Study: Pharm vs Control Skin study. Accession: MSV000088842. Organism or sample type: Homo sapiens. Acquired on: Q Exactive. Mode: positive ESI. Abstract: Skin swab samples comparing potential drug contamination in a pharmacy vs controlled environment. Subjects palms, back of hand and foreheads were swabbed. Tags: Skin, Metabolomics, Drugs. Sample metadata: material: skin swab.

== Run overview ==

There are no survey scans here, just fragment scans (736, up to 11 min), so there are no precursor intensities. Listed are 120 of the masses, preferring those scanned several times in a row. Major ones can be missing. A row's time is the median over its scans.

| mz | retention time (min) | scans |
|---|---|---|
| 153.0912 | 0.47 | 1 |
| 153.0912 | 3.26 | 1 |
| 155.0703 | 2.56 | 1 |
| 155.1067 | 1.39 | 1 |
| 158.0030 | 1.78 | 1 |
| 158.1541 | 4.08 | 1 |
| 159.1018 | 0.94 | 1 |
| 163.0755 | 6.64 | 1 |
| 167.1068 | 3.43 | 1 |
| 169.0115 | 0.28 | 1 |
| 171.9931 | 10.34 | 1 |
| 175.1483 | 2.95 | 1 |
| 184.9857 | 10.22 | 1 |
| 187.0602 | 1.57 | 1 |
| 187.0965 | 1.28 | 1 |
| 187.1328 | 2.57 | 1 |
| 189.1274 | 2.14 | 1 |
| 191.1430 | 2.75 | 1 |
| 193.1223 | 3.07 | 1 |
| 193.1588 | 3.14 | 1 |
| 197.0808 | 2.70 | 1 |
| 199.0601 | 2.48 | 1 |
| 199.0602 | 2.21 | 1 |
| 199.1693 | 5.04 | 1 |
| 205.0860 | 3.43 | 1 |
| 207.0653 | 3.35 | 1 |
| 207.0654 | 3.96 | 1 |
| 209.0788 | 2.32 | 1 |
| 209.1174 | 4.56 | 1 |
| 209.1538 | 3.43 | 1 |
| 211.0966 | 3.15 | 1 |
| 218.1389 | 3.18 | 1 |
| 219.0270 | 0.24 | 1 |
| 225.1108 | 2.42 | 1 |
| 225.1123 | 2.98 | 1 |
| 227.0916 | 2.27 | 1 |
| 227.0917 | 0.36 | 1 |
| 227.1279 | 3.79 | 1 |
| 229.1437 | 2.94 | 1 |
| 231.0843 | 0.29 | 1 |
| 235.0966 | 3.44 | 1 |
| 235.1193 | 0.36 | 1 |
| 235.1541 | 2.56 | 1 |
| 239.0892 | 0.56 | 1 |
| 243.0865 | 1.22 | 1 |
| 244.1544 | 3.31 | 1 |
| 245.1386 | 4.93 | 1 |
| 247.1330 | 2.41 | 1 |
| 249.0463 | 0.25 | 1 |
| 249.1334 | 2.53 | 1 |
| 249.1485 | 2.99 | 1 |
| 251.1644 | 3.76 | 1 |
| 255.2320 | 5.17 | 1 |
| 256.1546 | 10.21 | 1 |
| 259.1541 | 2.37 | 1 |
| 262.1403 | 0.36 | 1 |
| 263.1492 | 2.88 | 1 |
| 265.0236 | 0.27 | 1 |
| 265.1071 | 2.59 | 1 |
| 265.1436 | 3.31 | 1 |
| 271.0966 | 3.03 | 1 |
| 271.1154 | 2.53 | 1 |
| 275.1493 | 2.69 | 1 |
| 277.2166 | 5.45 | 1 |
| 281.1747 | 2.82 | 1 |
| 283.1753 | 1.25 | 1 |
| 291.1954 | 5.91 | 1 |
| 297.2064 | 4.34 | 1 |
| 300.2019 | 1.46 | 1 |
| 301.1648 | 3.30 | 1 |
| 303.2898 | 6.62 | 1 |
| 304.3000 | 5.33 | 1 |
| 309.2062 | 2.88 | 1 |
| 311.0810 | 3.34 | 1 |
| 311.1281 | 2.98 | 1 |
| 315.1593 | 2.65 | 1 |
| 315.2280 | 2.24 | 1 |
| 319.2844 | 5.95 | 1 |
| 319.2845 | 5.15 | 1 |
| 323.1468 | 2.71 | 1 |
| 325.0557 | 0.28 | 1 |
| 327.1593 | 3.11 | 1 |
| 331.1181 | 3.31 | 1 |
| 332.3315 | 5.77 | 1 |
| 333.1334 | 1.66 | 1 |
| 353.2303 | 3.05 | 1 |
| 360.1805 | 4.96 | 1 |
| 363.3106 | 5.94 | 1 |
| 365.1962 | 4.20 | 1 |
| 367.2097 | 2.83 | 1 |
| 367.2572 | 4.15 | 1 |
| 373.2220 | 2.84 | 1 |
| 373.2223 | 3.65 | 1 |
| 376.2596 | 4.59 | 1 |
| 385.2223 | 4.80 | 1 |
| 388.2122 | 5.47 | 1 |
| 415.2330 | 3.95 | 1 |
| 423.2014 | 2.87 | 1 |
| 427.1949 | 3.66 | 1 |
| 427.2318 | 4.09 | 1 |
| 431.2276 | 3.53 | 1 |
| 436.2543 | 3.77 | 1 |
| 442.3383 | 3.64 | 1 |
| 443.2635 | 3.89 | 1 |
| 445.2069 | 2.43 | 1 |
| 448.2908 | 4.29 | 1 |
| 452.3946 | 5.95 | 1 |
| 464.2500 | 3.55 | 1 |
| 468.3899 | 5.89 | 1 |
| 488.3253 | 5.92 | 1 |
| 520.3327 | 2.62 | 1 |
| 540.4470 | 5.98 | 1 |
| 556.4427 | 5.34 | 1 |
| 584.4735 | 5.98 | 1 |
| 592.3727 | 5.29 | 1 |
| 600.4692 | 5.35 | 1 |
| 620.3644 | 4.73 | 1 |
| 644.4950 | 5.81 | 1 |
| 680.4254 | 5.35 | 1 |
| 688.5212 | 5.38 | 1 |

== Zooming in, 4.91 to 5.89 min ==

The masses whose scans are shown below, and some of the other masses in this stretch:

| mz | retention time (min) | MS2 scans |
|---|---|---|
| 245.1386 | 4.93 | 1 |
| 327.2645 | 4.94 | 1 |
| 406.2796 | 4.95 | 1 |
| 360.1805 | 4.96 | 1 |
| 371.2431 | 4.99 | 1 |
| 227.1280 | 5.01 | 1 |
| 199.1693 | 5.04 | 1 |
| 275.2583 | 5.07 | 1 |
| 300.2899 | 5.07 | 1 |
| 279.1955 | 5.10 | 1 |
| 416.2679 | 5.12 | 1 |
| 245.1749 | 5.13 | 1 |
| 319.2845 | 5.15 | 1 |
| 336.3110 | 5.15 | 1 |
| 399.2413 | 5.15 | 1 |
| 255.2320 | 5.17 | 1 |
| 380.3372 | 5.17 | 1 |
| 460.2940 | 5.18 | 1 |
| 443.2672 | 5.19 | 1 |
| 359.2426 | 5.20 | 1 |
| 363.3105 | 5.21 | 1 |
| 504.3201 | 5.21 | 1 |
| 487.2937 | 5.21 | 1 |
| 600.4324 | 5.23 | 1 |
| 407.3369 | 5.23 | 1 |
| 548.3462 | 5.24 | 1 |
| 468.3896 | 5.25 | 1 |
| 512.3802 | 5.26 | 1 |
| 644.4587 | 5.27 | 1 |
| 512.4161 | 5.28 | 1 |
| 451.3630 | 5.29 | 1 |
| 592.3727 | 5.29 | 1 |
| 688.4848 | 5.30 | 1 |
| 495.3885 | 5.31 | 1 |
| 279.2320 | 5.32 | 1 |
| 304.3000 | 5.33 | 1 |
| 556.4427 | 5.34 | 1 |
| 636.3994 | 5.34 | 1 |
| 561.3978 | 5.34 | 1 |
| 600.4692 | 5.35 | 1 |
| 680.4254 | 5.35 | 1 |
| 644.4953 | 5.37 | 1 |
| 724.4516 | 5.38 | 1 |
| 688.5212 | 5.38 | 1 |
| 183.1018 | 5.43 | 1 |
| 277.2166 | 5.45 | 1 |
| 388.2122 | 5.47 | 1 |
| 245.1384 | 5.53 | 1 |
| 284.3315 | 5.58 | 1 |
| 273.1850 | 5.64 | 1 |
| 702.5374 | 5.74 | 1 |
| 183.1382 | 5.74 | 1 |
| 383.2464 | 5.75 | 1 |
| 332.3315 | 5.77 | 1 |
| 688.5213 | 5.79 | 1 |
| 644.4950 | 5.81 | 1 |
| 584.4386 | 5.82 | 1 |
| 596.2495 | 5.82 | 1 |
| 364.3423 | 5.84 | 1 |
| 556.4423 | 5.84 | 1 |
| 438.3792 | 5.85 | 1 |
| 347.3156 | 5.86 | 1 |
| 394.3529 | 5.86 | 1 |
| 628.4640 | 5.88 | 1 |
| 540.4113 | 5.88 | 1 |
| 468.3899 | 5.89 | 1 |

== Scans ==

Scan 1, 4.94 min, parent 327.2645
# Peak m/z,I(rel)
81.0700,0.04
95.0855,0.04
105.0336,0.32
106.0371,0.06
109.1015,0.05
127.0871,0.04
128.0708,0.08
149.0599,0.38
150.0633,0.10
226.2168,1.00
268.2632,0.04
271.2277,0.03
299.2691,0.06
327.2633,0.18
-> Likely formula C18H34N2O3 ([M+H]+, ion C18H35N2O3+). Estimated probability 0.74.
Peak assignments: 105.0336 C7H5O+; 109.1015 C8H13+; 128.0708 C6H10NO2+ loss of C12H25NO; 149.0599 C9H9O2+; 226.2168 C14H28NO+ loss of C4H7NO2; 299.2691 C17H35N2O2+ loss of CO; 327.2633 C18H35N2O3+ precursor

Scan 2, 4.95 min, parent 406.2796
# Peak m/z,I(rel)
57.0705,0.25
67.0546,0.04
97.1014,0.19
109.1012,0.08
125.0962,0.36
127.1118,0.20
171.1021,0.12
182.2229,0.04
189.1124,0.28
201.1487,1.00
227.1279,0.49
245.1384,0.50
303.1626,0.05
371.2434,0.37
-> Ion formula probably C20H40NO7+.
Peak assignments: 57.0705 C4H9+; 67.0546 C5H7+; 97.1014 C7H13+; 109.1012 C8H13+; 125.0962 C8H13O+; 127.1118 C8H15O+; 171.1021 C9H15O3+; 189.1124 C9H17O4+; 201.1487 C11H21O3+; 245.1384 C12H21O5+ loss of C8H19NO2; 371.2434 C20H35O6+ loss of H2O + NH3

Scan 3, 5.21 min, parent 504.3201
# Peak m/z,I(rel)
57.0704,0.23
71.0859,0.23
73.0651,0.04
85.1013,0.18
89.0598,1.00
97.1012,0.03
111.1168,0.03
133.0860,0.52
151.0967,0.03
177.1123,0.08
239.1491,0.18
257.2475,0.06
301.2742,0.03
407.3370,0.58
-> Likely C12-alkyl-5-ethoxy-sulfate, CCCCCCCCCCCCOCCOCCOCCOCCOCCOS(=O)(=O)O or a close isomer (C22H46O9S, [M+NH4]+). Estimated probability 0.73. Class: Organic sulfuric acids and derivatives.
Peak assignments: 57.0704 C4H9+; 71.0859 C5H11+; 73.0651 C4H9O+; 85.1013 C6H13+; 89.0598 C4H9O2+; 133.0860 C6H13O3+; 177.1123 C8H17O4+; 239.1491 C10H23O6+; 257.2475 C16H33O2+; 407.3370 C22H47O6+ loss of H3NO3S

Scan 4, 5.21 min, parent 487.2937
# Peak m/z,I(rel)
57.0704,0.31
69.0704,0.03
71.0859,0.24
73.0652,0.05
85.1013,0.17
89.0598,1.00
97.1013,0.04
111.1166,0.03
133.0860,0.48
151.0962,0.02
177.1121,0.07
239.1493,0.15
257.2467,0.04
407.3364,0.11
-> Appears at about the same time as scan 3, and the two masses fit one molecule, C22H46O9S, as [M+NH4]+ there and [M+H]+ here. Tentatively C12-alkyl-5-ethoxy-sulfate, CCCCCCCCCCCCOCCOCCOCCOCCOCCOS(=O)(=O)O or a related isomer (C22H46O9S, [M+H]+). Estimated probability 0.69. Class: Organic sulfuric acids and derivatives.
Peak assignments: 57.0704 C4H9+; 71.0859 C5H11+; 73.0652 C4H9O+; 85.1013 C6H13+; 89.0598 C4H9O2+; 97.1013 C7H13+; 133.0860 C6H13O3+; 177.1121 C8H17O4+; 239.1493 C10H23O6+; 407.3364 C22H47O6+ loss of SO3

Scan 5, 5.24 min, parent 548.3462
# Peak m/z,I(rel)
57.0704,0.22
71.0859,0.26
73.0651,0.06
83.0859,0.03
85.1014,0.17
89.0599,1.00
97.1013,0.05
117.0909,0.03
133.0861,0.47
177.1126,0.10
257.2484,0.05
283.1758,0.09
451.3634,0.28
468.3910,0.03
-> Tentatively CCCCCCCCCCCCOCCOCCOCCOCCOCCOCCOS(=O)(=O)O or a related isomer (C24H50O10S, [M+NH4]+). Estimated probability 0.59. Class: Organic sulfuric acids and derivatives.
Peak assignments: 57.0704 C4H9+; 71.0859 C5H11+; 73.0651 C4H9O+; 85.1014 C6H13+; 89.0599 C4H9O2+; 97.1013 C7H13+; 133.0861 C6H13O3+; 177.1126 C8H17O4+; 257.2484 C16H33O2+; 283.1758 C12H27O7+; 451.3634 C24H51O7+ loss of H3NO3S

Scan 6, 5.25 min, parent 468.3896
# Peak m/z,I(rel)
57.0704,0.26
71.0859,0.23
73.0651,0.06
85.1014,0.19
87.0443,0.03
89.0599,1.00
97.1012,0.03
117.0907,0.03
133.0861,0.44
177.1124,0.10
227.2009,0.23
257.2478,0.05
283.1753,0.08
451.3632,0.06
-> Tentatively Hexaethylene glycol monododecyl ether, CCCCCCCCCCCCOCCOCCOCCOCCOCCOCCO or a related isomer (C24H50O7, [M+NH4]+). Estimated probability 0.57. Class: Organooxygen compounds.
Peak assignments: 57.0704 C4H9+; 71.0859 C5H11+; 73.0651 C4H9O+; 85.1014 C6H13+; 227.2009 C14H27O2+; 257.2478 C16H33O2+; 283.1753 C12H27O7+ loss of C12H27N; 451.3632 C24H51O7+ loss of NH3

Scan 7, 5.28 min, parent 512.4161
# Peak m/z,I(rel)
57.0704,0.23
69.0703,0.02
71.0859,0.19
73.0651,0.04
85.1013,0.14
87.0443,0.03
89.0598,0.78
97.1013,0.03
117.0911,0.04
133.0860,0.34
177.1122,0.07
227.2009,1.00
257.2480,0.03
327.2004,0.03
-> Tentatively Dodecylheptaglycol, CCCCCCCCCCCCOCCOCCOCCOCCOCCOCCOCCO or a related isomer (C26H54O8, [M+NH4]+). Estimated probability 0.50. Class: Organooxygen compounds.
Peak assignments: 57.0704 C4H9+; 71.0859 C5H11+; 85.1013 C6H13+; 89.0598 C4H9O2+; 133.0860 C6H13O3+; 177.1122 C8H17O4+; 227.2009 C14H27O2+

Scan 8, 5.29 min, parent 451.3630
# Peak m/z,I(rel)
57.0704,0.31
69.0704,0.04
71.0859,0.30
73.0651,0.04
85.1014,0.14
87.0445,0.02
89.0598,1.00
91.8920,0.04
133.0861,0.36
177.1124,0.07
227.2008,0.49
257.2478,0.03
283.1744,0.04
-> Appears at about the same time as scan 6, and together they fit one molecule, C24H50O7, as [M+NH4]+ there and [M+H]+ here. Tentatively Hexaethylene glycol monododecyl ether, CCCCCCCCCCCCOCCOCCOCCOCCOCCOCCO or a related isomer (C24H50O7, [M+H]+). Estimated probability 0.54. Class: Organooxygen compounds.
Peak assignments: 57.0704 C4H9+; 71.0859 C5H11+; 85.1014 C6H13+; 227.2008 C14H27O2+

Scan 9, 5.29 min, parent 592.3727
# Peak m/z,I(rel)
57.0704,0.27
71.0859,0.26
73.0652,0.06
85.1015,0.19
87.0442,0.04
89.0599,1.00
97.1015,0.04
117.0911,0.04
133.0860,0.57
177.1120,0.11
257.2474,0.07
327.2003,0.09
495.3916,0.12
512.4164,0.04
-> Tentatively CCCCCCCCCCCCOCCOCCOCCOCCOCCOCCOCCOS(=O)(=O)O or a related isomer (C26H54O11S, [M+NH4]+). Estimated probability 0.63. Class: Organic sulfuric acids and derivatives.
Peak assignments: 57.0704 C4H9+; 71.0859 C5H11+; 73.0652 C4H9O+; 85.1015 C6H13+; 89.0599 C4H9O2+; 117.0911 C6H13O2+; 133.0860 C6H13O3+; 177.1120 C8H17O4+; 257.2474 C16H33O2+

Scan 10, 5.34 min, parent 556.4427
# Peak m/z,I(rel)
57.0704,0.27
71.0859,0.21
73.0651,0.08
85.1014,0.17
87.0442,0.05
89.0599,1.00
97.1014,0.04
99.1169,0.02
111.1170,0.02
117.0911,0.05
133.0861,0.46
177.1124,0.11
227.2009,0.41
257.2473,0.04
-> Likely Octaethylene glycol monododecyl ether, CCCCCCCCCCCCOCCOCCOCCOCCOCCOCCOCCOCCO or a close isomer (C28H58O9, [M+NH4]+). Estimated probability 0.73. Class: Organooxygen compounds.
Peak assignments: 57.0704 C4H9+; 71.0859 C5H11+; 73.0651 C4H9O+; 85.1014 C6H13+; 87.0442 C4H7O2+; 89.0599 C4H9O2+; 117.0911 C6H13O2+; 133.0861 C6H13O3+; 177.1124 C8H17O4+; 227.2009 C14H27O2+

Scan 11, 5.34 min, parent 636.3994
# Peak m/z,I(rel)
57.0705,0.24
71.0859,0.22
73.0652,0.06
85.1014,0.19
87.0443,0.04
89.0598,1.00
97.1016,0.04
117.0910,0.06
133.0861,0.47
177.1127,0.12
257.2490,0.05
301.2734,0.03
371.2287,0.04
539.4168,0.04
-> Likely formula C28H58O12S ([M+NH4]+, ion C28H62NO12S+). Estimated probability 0.82. Class: Organic sulfuric acids and derivatives.
Peak assignments: 57.0705 C4H9+; 71.0859 C5H11+; 73.0652 C4H9O+; 85.1014 C6H13+; 87.0443 C4H7O2+; 89.0598 C4H9O2+; 97.1016 C7H13+; 117.0910 C6H13O2+; 133.0861 C6H13O3+; 177.1127 C8H17O4+
Candidates for C28H58O12S [M+NH4]+, with the chance of each: CCCCCCCCCCCCOCCOCCOCCOCCOCCOCCOCCOCCOS(=O)(=O)O: 0.50; other: 0.50

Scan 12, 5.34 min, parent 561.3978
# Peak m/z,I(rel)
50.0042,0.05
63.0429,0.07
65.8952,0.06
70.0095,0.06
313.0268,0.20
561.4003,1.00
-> Comes out with scan 10, and together they fit one molecule, C28H58O9, as [M+NH4]+ there and [M+Na]+ here. The ion is then C28H58NaO9+.

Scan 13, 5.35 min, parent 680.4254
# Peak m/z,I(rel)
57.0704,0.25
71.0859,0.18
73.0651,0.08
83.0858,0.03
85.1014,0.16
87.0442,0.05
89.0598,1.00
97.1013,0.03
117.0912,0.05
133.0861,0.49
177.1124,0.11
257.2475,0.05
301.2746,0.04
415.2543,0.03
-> Tentatively CCCCCCCCCCCCOCCOCCOCCOCCOCCOCCOCCOCCOCCOS(=O)(=O)O or a related isomer (C30H62O13S, [M+NH4]+). Estimated probability 0.56. Class: Organic sulfuric acids and derivatives.
Peak assignments: 57.0704 C4H9+; 71.0859 C5H11+; 73.0651 C4H9O+; 85.1014 C6H13+; 87.0442 C4H7O2+; 89.0598 C4H9O2+; 117.0912 C6H13O2+; 133.0861 C6H13O3+; 177.1124 C8H17O4+; 257.2475 C16H33O2+

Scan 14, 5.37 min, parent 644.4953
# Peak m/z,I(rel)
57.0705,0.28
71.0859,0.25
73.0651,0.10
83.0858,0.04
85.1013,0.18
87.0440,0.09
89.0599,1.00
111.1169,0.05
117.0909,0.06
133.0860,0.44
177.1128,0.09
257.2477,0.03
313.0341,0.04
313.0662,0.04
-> Tentatively CCCCCCCCCCCCOCCOCCOCCOCCOCCOCCOCCOCCOCCOCCO or a related isomer (C32H66O11, [M+NH4]+). Estimated probability 0.54. Class: Organooxygen compounds.
Peak assignments: 57.0705 C4H9+; 71.0859 C5H11+; 73.0651 C4H9O+; 83.0858 C6H11+; 85.1013 C6H13+; 87.0440 C4H7O2+; 89.0599 C4H9O2+; 111.1169 C8H15+; 117.0909 C6H13O2+; 133.0860 C6H13O3+; 177.1128 C8H17O4+

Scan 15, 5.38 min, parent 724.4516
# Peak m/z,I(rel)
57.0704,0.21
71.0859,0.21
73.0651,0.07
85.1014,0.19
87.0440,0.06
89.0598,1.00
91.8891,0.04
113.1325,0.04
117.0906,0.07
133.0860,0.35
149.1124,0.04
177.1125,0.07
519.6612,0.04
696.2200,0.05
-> Tentatively CCCCCCCCCCCCOCCOCCOCCOCCOCCOCCOCCOCCOCCOCCOS(=O)(=O)O or a related isomer (C32H66O14S, [M+NH4]+). Estimated probability 0.61. Class: Organic sulfuric acids and derivatives.
Peak assignments: 57.0704 C4H9+; 71.0859 C5H11+; 73.0651 C4H9O+; 85.1014 C6H13+; 87.0440 C4H7O2+; 89.0598 C4H9O2+; 113.1325 C8H17+; 117.0906 C6H13O2+; 133.0860 C6H13O3+; 177.1125 C8H17O4+

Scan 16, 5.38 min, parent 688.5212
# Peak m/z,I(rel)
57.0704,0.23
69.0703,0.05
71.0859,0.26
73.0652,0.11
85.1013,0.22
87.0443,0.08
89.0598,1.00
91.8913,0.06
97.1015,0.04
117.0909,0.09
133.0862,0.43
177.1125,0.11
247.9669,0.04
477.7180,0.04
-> Tentatively CCCCCCCCCCCCOCCOCCOCCOCCOCCOCCOCCOCCOCCOCCOCCO or a related isomer (C34H70O12, [M+NH4]+). Estimated probability 0.57. Class: Organooxygen compounds.
Peak assignments: 57.0704 C4H9+; 69.0703 C5H9+; 71.0859 C5H11+; 73.0652 C4H9O+; 85.1013 C6H13+; 87.0443 C4H7O2+; 89.0598 C4H9O2+; 117.0909 C6H13O2+; 133.0862 C6H13O3+; 177.1125 C8H17O4+

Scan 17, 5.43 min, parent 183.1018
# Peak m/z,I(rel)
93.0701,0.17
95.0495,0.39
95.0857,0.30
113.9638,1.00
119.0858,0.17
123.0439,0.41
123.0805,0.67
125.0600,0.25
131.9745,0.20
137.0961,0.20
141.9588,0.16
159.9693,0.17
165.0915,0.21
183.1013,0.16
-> Likely formula C10H14O3 ([M+H]+, ion C10H15O3+). Estimated probability 0.80.
Peak assignments: 93.0701 C7H9+ loss of C3H6O3; 95.0495 C6H7O+ loss of C4H8O2; 95.0857 C7H11+ loss of C3H4O3; 119.0858 C9H11+ loss of CH2O2 + H2O; 123.0439 C7H7O2+ loss of C3H8O; 123.0805 C8H11O+ loss of C2H4O2; 125.0600 C7H9O2+ loss of C3H6O; 137.0961 C9H13O+ loss of CH2O2; 165.0915 C10H13O2+ loss of H2O; 183.1013 C10H15O3+ precursor

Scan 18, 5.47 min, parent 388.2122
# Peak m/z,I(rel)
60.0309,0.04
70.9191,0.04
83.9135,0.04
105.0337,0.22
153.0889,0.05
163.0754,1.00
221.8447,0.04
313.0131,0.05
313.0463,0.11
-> Composition C22H30NO5+; not identified further. Estimated probability 0.90.
Peak assignments: 105.0337 C7H5O+; 163.0754 C10H11O2+

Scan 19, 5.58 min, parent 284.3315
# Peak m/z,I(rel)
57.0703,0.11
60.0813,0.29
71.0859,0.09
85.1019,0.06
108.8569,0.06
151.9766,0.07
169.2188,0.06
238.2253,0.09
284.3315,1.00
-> Likely formula C19H42N ([M]+, ion C19H42N+). Estimated probability 0.95. Class: Organonitrogen compounds.
Peak assignments: 57.0703 C4H9+; 60.0813 C3H10N+; 71.0859 C5H11+; 85.1019 C6H13+ loss of C13H29N; 284.3315 C19H42N+ precursor
Candidates for C19H42N [M]+, with the chance of each: cetrimonium, CCCCCCCCCCCCCCCC[N+](C)(C)C: 0.17; other: 0.83

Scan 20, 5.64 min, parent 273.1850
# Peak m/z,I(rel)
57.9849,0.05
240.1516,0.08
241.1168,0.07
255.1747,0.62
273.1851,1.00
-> Likely formula C18H24O2 ([M+H]+, ion C18H25O2+). Estimated probability 0.88.
Peak assignments: 240.1516 C17H20O+•; 255.1747 C18H23O+ loss of H2O; 273.1851 C18H25O2+ precursor
Candidates for C18H24O2 [M+H]+, with the chance of each: Galaxolidone, CC1COC(=O)c2cc3c(cc21)C(C)(C)C(C)C3(C)C: 0.49; other: 0.51

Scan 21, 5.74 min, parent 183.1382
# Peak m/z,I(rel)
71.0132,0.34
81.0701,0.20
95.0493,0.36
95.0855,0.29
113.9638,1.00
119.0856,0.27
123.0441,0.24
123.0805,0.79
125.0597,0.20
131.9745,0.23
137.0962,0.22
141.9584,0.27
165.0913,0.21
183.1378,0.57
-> Likely formula C11H18O2 ([M+H]+, ion C11H19O2+). Estimated probability 0.75.
Peak assignments: 71.0132 C3H3O2+ loss of C8H16; 81.0701 C6H9+ loss of C5H10O2; 95.0493 C6H7O+ loss of C5H12O; 95.0855 C7H11+ loss of C4H8O2; 119.0856 C9H11+; 123.0805 C8H11O+ loss of C3H8O; 125.0597 C7H9O2+ loss of C4H10; 137.0962 C9H13O+ loss of C2H6O; 183.1378 C11H19O2+ precursor

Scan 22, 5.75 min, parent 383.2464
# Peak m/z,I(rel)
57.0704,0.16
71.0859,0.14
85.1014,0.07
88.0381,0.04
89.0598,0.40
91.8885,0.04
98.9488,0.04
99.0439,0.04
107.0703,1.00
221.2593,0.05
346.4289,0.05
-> Tentatively 2-(2-tetradecoxyethoxy)ethyl hydrogen sulfate, CCCCCCCCCCCCCCOCCOCCOS(=O)(=O)O or a related isomer (C18H38O6S, [M+H]+). Estimated probability 0.65. Class: Organic sulfuric acids and derivatives.
Peak assignments: 57.0704 C4H9+; 71.0859 C5H11+; 85.1014 C6H13+; 89.0598 C4H9O2+; 99.0439 C5H7O2+; 107.0703 C4H11O3+

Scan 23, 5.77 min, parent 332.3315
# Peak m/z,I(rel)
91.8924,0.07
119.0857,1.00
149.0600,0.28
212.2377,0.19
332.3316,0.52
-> Likely dodecyl-[(4-ethylphenyl)methyl]-dimethylazanium, CCCCCCCCCCCC[N+](C)(C)Cc1ccc(CC)cc1 or a close isomer (C23H42N, [M]+). Estimated probability 0.75. Class: Benzene and substituted derivatives.
Peak assignments: 119.0857 C9H11+; 212.2377 C14H30N+ loss of C9H12; 332.3316 C23H42N+ precursor

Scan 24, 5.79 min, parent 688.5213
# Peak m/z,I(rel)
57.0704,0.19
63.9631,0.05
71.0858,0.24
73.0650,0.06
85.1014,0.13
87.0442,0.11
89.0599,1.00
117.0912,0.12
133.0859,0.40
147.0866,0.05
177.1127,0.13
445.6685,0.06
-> Tentatively CCCCCCCCCCCCOCCOCCOCCOCCOCCOCCOCCOCCOCCOCCOCCO or a related isomer (C34H70O12, [M+NH4]+). Estimated probability 0.57. Class: Organooxygen compounds.
Peak assignments: 57.0704 C4H9+; 71.0858 C5H11+; 73.0650 C4H9O+; 85.1014 C6H13+; 87.0442 C4H7O2+; 89.0599 C4H9O2+; 117.0912 C6H13O2+; 133.0859 C6H13O3+; 177.1127 C8H17O4+

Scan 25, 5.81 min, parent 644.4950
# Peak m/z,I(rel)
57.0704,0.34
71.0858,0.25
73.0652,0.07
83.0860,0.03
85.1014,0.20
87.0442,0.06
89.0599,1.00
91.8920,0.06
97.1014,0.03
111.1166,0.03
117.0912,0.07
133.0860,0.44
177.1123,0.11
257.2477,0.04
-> Tentatively CCCCCCCCCCCCOCCOCCOCCOCCOCCOCCOCCOCCOCCOCCO or a related isomer (C32H66O11, [M+NH4]+). Estimated probability 0.53. Class: Organooxygen compounds.
Peak assignments: 57.0704 C4H9+; 71.0858 C5H11+; 73.0652 C4H9O+; 85.1014 C6H13+; 87.0442 C4H7O2+; 89.0599 C4H9O2+; 117.0912 C6H13O2+; 133.0860 C6H13O3+; 177.1123 C8H17O4+

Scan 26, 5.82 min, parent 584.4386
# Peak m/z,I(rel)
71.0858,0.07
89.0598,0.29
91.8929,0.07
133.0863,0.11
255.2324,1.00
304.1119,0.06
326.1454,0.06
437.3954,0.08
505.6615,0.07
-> Ion formula probably C29H62NO10+. Estimated probability 0.66.
Peak assignments: 71.0858 C5H11+; 89.0598 C4H9O2+; 133.0863 C6H13O3+; 255.2324 C16H31O2+

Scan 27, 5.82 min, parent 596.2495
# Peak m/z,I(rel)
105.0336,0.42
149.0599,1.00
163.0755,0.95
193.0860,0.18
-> Likely formula C32H34O10 ([M+NH4]+, ion C32H38NO10+). Estimated probability 0.89.
Peak assignments: 105.0336 C7H5O+; 149.0599 C9H9O2+; 163.0755 C10H11O2+; 193.0860 C11H13O3+

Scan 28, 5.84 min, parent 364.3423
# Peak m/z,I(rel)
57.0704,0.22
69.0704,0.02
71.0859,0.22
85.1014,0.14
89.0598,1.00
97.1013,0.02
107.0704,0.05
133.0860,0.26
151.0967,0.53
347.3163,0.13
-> Tentatively 2-[2-(2-tetradecoxyethoxy)ethoxy]ethanol, CCCCCCCCCCCCCCOCCOCCOCCO or a related isomer (C20H42O4, [M+NH4]+). Estimated probability 0.53. Class: Organooxygen compounds.
Peak assignments: 57.0704 C4H9+; 71.0859 C5H11+; 85.1014 C6H13+; 107.0704 C4H11O3+; 151.0967 C6H15O4+; 347.3163 C20H43O4+ loss of NH3
Candidates for C20H42O4 [M+NH4]+, with the chance of each: 2-[2-(2-tetradecoxyethoxy)ethoxy]ethanol, CCCCCCCCCCCCCCOCCOCCOCCO: 0.40; other: 0.60

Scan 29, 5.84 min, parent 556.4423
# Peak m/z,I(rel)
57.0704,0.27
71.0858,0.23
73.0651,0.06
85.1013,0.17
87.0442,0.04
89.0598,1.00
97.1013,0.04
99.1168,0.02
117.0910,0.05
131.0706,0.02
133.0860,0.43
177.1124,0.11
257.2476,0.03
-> Likely Octaethylene glycol monododecyl ether, CCCCCCCCCCCCOCCOCCOCCOCCOCCOCCOCCOCCO or a close isomer (C28H58O9, [M+NH4]+). Estimated probability 0.74. Class: Organooxygen compounds.
Peak assignments: 57.0704 C4H9+; 71.0858 C5H11+; 73.0651 C4H9O+; 85.1013 C6H13+; 87.0442 C4H7O2+; 89.0598 C4H9O2+; 117.0910 C6H13O2+; 133.0860 C6H13O3+; 177.1124 C8H17O4+

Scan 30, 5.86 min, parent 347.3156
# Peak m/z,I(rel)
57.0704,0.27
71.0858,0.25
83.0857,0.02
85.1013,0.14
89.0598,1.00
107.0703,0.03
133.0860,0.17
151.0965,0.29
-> Elutes with scan 28, and the two masses fit one molecule, C20H42O4, as [M+NH4]+ there and [M+H]+ here. Tentatively 2-[2-(2-tetradecoxyethoxy)ethoxy]ethanol, CCCCCCCCCCCCCCOCCOCCOCCO or a related isomer (C20H42O4, [M+H]+). Estimated probability 0.53. Class: Organooxygen compounds.
Peak assignments: 57.0704 C4H9+; 71.0858 C5H11+; 85.1013 C6H13+; 151.0965 C6H15O4+ loss of C14H28
Candidates for C20H42O4 [M+H]+, with the chance of each: 2-[2-(2-tetradecoxyethoxy)ethoxy]ethanol, CCCCCCCCCCCCCCOCCOCCOCCO: 0.44; other: 0.56

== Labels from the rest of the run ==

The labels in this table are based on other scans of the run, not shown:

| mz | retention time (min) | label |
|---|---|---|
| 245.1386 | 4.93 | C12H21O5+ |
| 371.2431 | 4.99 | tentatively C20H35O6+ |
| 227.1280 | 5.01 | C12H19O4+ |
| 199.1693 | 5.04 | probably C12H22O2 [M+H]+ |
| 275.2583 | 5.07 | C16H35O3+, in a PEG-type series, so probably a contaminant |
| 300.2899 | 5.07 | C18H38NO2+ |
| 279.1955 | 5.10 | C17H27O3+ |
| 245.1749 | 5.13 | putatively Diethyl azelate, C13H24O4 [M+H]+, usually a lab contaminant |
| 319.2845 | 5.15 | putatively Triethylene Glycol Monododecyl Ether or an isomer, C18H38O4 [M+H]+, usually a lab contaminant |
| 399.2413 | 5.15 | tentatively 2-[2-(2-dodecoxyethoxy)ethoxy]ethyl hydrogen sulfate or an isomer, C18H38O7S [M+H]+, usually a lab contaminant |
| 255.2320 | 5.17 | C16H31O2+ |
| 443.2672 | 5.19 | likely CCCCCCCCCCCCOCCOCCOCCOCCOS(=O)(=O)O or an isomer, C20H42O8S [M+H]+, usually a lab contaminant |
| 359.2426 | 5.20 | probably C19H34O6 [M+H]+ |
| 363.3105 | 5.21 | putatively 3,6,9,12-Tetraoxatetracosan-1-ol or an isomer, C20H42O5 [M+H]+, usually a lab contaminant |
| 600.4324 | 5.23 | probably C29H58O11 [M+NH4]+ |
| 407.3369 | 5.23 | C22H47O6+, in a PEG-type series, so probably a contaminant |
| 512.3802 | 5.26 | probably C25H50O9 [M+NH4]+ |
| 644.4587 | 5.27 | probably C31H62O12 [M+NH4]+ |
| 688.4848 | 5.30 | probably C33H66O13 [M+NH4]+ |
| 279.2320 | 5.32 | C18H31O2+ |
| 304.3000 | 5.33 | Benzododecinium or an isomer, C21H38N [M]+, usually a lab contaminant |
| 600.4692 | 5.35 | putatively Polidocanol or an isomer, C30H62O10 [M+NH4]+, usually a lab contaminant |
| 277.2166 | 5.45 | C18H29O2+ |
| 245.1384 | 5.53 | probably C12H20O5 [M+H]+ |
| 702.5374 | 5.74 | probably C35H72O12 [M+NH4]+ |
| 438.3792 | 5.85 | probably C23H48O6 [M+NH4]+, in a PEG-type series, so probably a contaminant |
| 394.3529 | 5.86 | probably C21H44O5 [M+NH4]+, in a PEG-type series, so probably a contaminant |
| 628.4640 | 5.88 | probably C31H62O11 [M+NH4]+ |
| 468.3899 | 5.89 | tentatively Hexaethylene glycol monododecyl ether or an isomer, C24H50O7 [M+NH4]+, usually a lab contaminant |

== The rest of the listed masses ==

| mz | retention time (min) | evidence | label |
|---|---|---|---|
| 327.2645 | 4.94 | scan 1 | probably C18H34N2O3 [M+H]+ |
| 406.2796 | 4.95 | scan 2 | tentatively C20H40NO7+ |
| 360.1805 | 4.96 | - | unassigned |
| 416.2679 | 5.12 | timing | probably [M+NH4]+ of the molecule that gives 399.2413 (C18H38O7S), usually a lab contaminant |
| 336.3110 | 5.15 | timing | probably [M+NH4]+ of the molecule that gives 319.2845 (putatively Triethylene Glycol Monododecyl Ether or an isomer), usually a lab contaminant |
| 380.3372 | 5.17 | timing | probably [M+NH4]+ of the molecule that gives 363.3105 (putatively 3,6,9,12-Tetraoxatetracosan-1-ol or an isomer), usually a lab contaminant |
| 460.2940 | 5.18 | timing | probably [M+NH4]+ of the molecule that gives 443.2672 (likely CCCCCCCCCCCCOCCOCCOCCOCCOS(=O)(=O)O or an isomer), usually a lab contaminant |
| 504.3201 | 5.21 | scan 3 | likely C12-alkyl-5-ethoxy-sulfate or an isomer, C22H46O9S [M+NH4]+, usually a lab contaminant |
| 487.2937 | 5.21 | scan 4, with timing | probably [M+H]+ of the molecule that gives 504.3201 (likely C12-alkyl-5-ethoxy-sulfate or an isomer), usually a lab contaminant |
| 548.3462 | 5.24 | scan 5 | tentatively CCCCCCCCCCCCOCCOCCOCCOCCOCCOCCOS(=O)(=O)O or an isomer, C24H50O10S [M+NH4]+, usually a lab contaminant |
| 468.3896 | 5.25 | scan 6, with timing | probably [M+NH4]+ of the molecule that gives 451.3630 (tentatively Hexaethylene glycol monododecyl ether or an isomer), usually a lab contaminant |
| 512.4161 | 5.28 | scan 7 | tentatively Dodecylheptaglycol or an isomer, C26H54O8 [M+NH4]+, usually a lab contaminant |
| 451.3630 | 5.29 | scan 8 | tentatively Hexaethylene glycol monododecyl ether or an isomer, C24H50O7 [M+H]+, usually a lab contaminant |
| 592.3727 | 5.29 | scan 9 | tentatively CCCCCCCCCCCCOCCOCCOCCOCCOCCOCCOCCOS(=O)(=O)O or an isomer, C26H54O11S [M+NH4]+, usually a lab contaminant |
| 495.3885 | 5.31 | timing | probably [M+H]+ of the molecule that gives 512.4161 (tentatively Dodecylheptaglycol or an isomer), usually a lab contaminant |
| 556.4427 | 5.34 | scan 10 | likely Octaethylene glycol monododecyl ether or an isomer, C28H58O9 [M+NH4]+, usually a lab contaminant |
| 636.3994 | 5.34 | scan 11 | probably C28H58O12S [M+NH4]+, in a PEG-type series, so probably a contaminant |
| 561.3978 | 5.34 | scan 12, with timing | probably [M+Na]+ of the molecule that gives 556.4427 (likely Octaethylene glycol monododecyl ether or an isomer), usually a lab contaminant |
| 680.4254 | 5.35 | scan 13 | tentatively CCCCCCCCCCCCOCCOCCOCCOCCOCCOCCOCCOCCOCCOS(=O)(=O)O or an isomer, C30H62O13S [M+NH4]+, usually a lab contaminant |
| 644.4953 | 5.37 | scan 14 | tentatively CCCCCCCCCCCCOCCOCCOCCOCCOCCOCCOCCOCCOCCOCCO or an isomer, C32H66O11 [M+NH4]+, usually a lab contaminant |
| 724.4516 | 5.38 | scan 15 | tentatively CCCCCCCCCCCCOCCOCCOCCOCCOCCOCCOCCOCCOCCOCCOS(=O)(=O)O or an isomer, C32H66O14S [M+NH4]+, usually a lab contaminant |
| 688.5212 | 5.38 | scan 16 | tentatively CCCCCCCCCCCCOCCOCCOCCOCCOCCOCCOCCOCCOCCOCCOCCO or an isomer, C34H70O12 [M+NH4]+, usually a lab contaminant |
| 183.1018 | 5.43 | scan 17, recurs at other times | probably C10H14O3 [M+H]+ (perhaps background, or a peak's tail) |
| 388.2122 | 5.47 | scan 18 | C22H30NO5+ |
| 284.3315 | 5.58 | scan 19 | probably C19H42N [M]+ |
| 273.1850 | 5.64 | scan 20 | probably C18H24O2 [M+H]+ |
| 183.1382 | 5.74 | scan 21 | probably C11H18O2 [M+H]+ |
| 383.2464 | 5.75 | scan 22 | tentatively 2-(2-tetradecoxyethoxy)ethyl hydrogen sulfate or an isomer, C18H38O6S [M+H]+, usually a lab contaminant |
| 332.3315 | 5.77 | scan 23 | likely dodecyl-[(4-ethylphenyl)methyl]-dimethylazanium or an isomer, C23H42N [M]+, usually a lab contaminant |
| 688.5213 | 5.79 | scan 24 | tentatively CCCCCCCCCCCCOCCOCCOCCOCCOCCOCCOCCOCCOCCOCCOCCO or an isomer, C34H70O12 [M+NH4]+, usually a lab contaminant |
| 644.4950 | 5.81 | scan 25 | tentatively CCCCCCCCCCCCOCCOCCOCCOCCOCCOCCOCCOCCOCCOCCO or an isomer, C32H66O11 [M+NH4]+, usually a lab contaminant |
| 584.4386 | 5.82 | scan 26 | tentatively C29H62NO10+ |
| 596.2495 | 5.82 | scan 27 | probably C32H34O10 [M+NH4]+ |
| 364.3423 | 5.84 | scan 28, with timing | probably [M+NH4]+ of the molecule that gives 347.3156 (tentatively 2-[2-(2-tetradecoxyethoxy)ethoxy]ethanol or an isomer), usually a lab contaminant |
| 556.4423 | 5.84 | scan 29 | likely Octaethylene glycol monododecyl ether or an isomer, C28H58O9 [M+NH4]+, usually a lab contaminant |
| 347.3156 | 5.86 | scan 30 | tentatively 2-[2-(2-tetradecoxyethoxy)ethoxy]ethanol or an isomer, C20H42O4 [M+H]+, usually a lab contaminant |
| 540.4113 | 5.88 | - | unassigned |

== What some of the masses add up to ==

- At 5.15 min, 2 masses probably come from one molecule, putatively Triethylene Glycol Monododecyl Ether or an isomer (C18H38O4), usually a lab contaminant: 319.2845 [M+H]+ and 336.3110 [M+NH4]+.
- At 5.15 min, 2 masses probably come from one molecule, tentatively 2-[2-(2-dodecoxyethoxy)ethoxy]ethyl hydrogen sulfate or an isomer (C18H38O7S), usually a lab contaminant: 399.2413 [M+H]+ and 416.2679 [M+NH4]+.
- At 5.19 min, 2 masses probably come from one molecule, likely CCCCCCCCCCCCOCCOCCOCCOCCOS(=O)(=O)O or an isomer (C20H42O8S), usually a lab contaminant: 443.2672 [M+H]+ and 460.2940 [M+NH4]+.
- At 5.21 min, 2 masses probably come from one molecule, putatively 3,6,9,12-Tetraoxatetracosan-1-ol or an isomer (C20H42O5), usually a lab contaminant: 363.3105 [M+H]+ and 380.3372 [M+NH4]+.
- At 5.21 min, 2 masses probably come from one molecule, likely C12-alkyl-5-ethoxy-sulfate or an isomer (C22H46O9S), usually a lab contaminant: 504.3201 [M+NH4]+ and 487.2937 [M+H]+.
- At 5.28 min, 2 masses probably come from one molecule, tentatively Dodecylheptaglycol or an isomer (C26H54O8), usually a lab contaminant: 512.4161 [M+NH4]+ and 495.3885 [M+H]+.
- At 5.29 min, 2 masses probably come from one molecule, tentatively Hexaethylene glycol monododecyl ether or an isomer (C24H50O7), usually a lab contaminant: 451.3630 [M+H]+ and 468.3896 [M+NH4]+.
- At 5.34 min, 2 masses probably come from one molecule, likely Octaethylene glycol monododecyl ether or an isomer (C28H58O9), usually a lab contaminant: 556.4427 [M+NH4]+ and 561.3978 [M+Na]+.
- At 5.86 min, 2 masses probably come from one molecule, tentatively 2-[2-(2-tetradecoxyethoxy)ethoxy]ethanol or an isomer (C20H42O4), usually a lab contaminant: 347.3156 [M+H]+ and 364.3423 [M+NH4]+.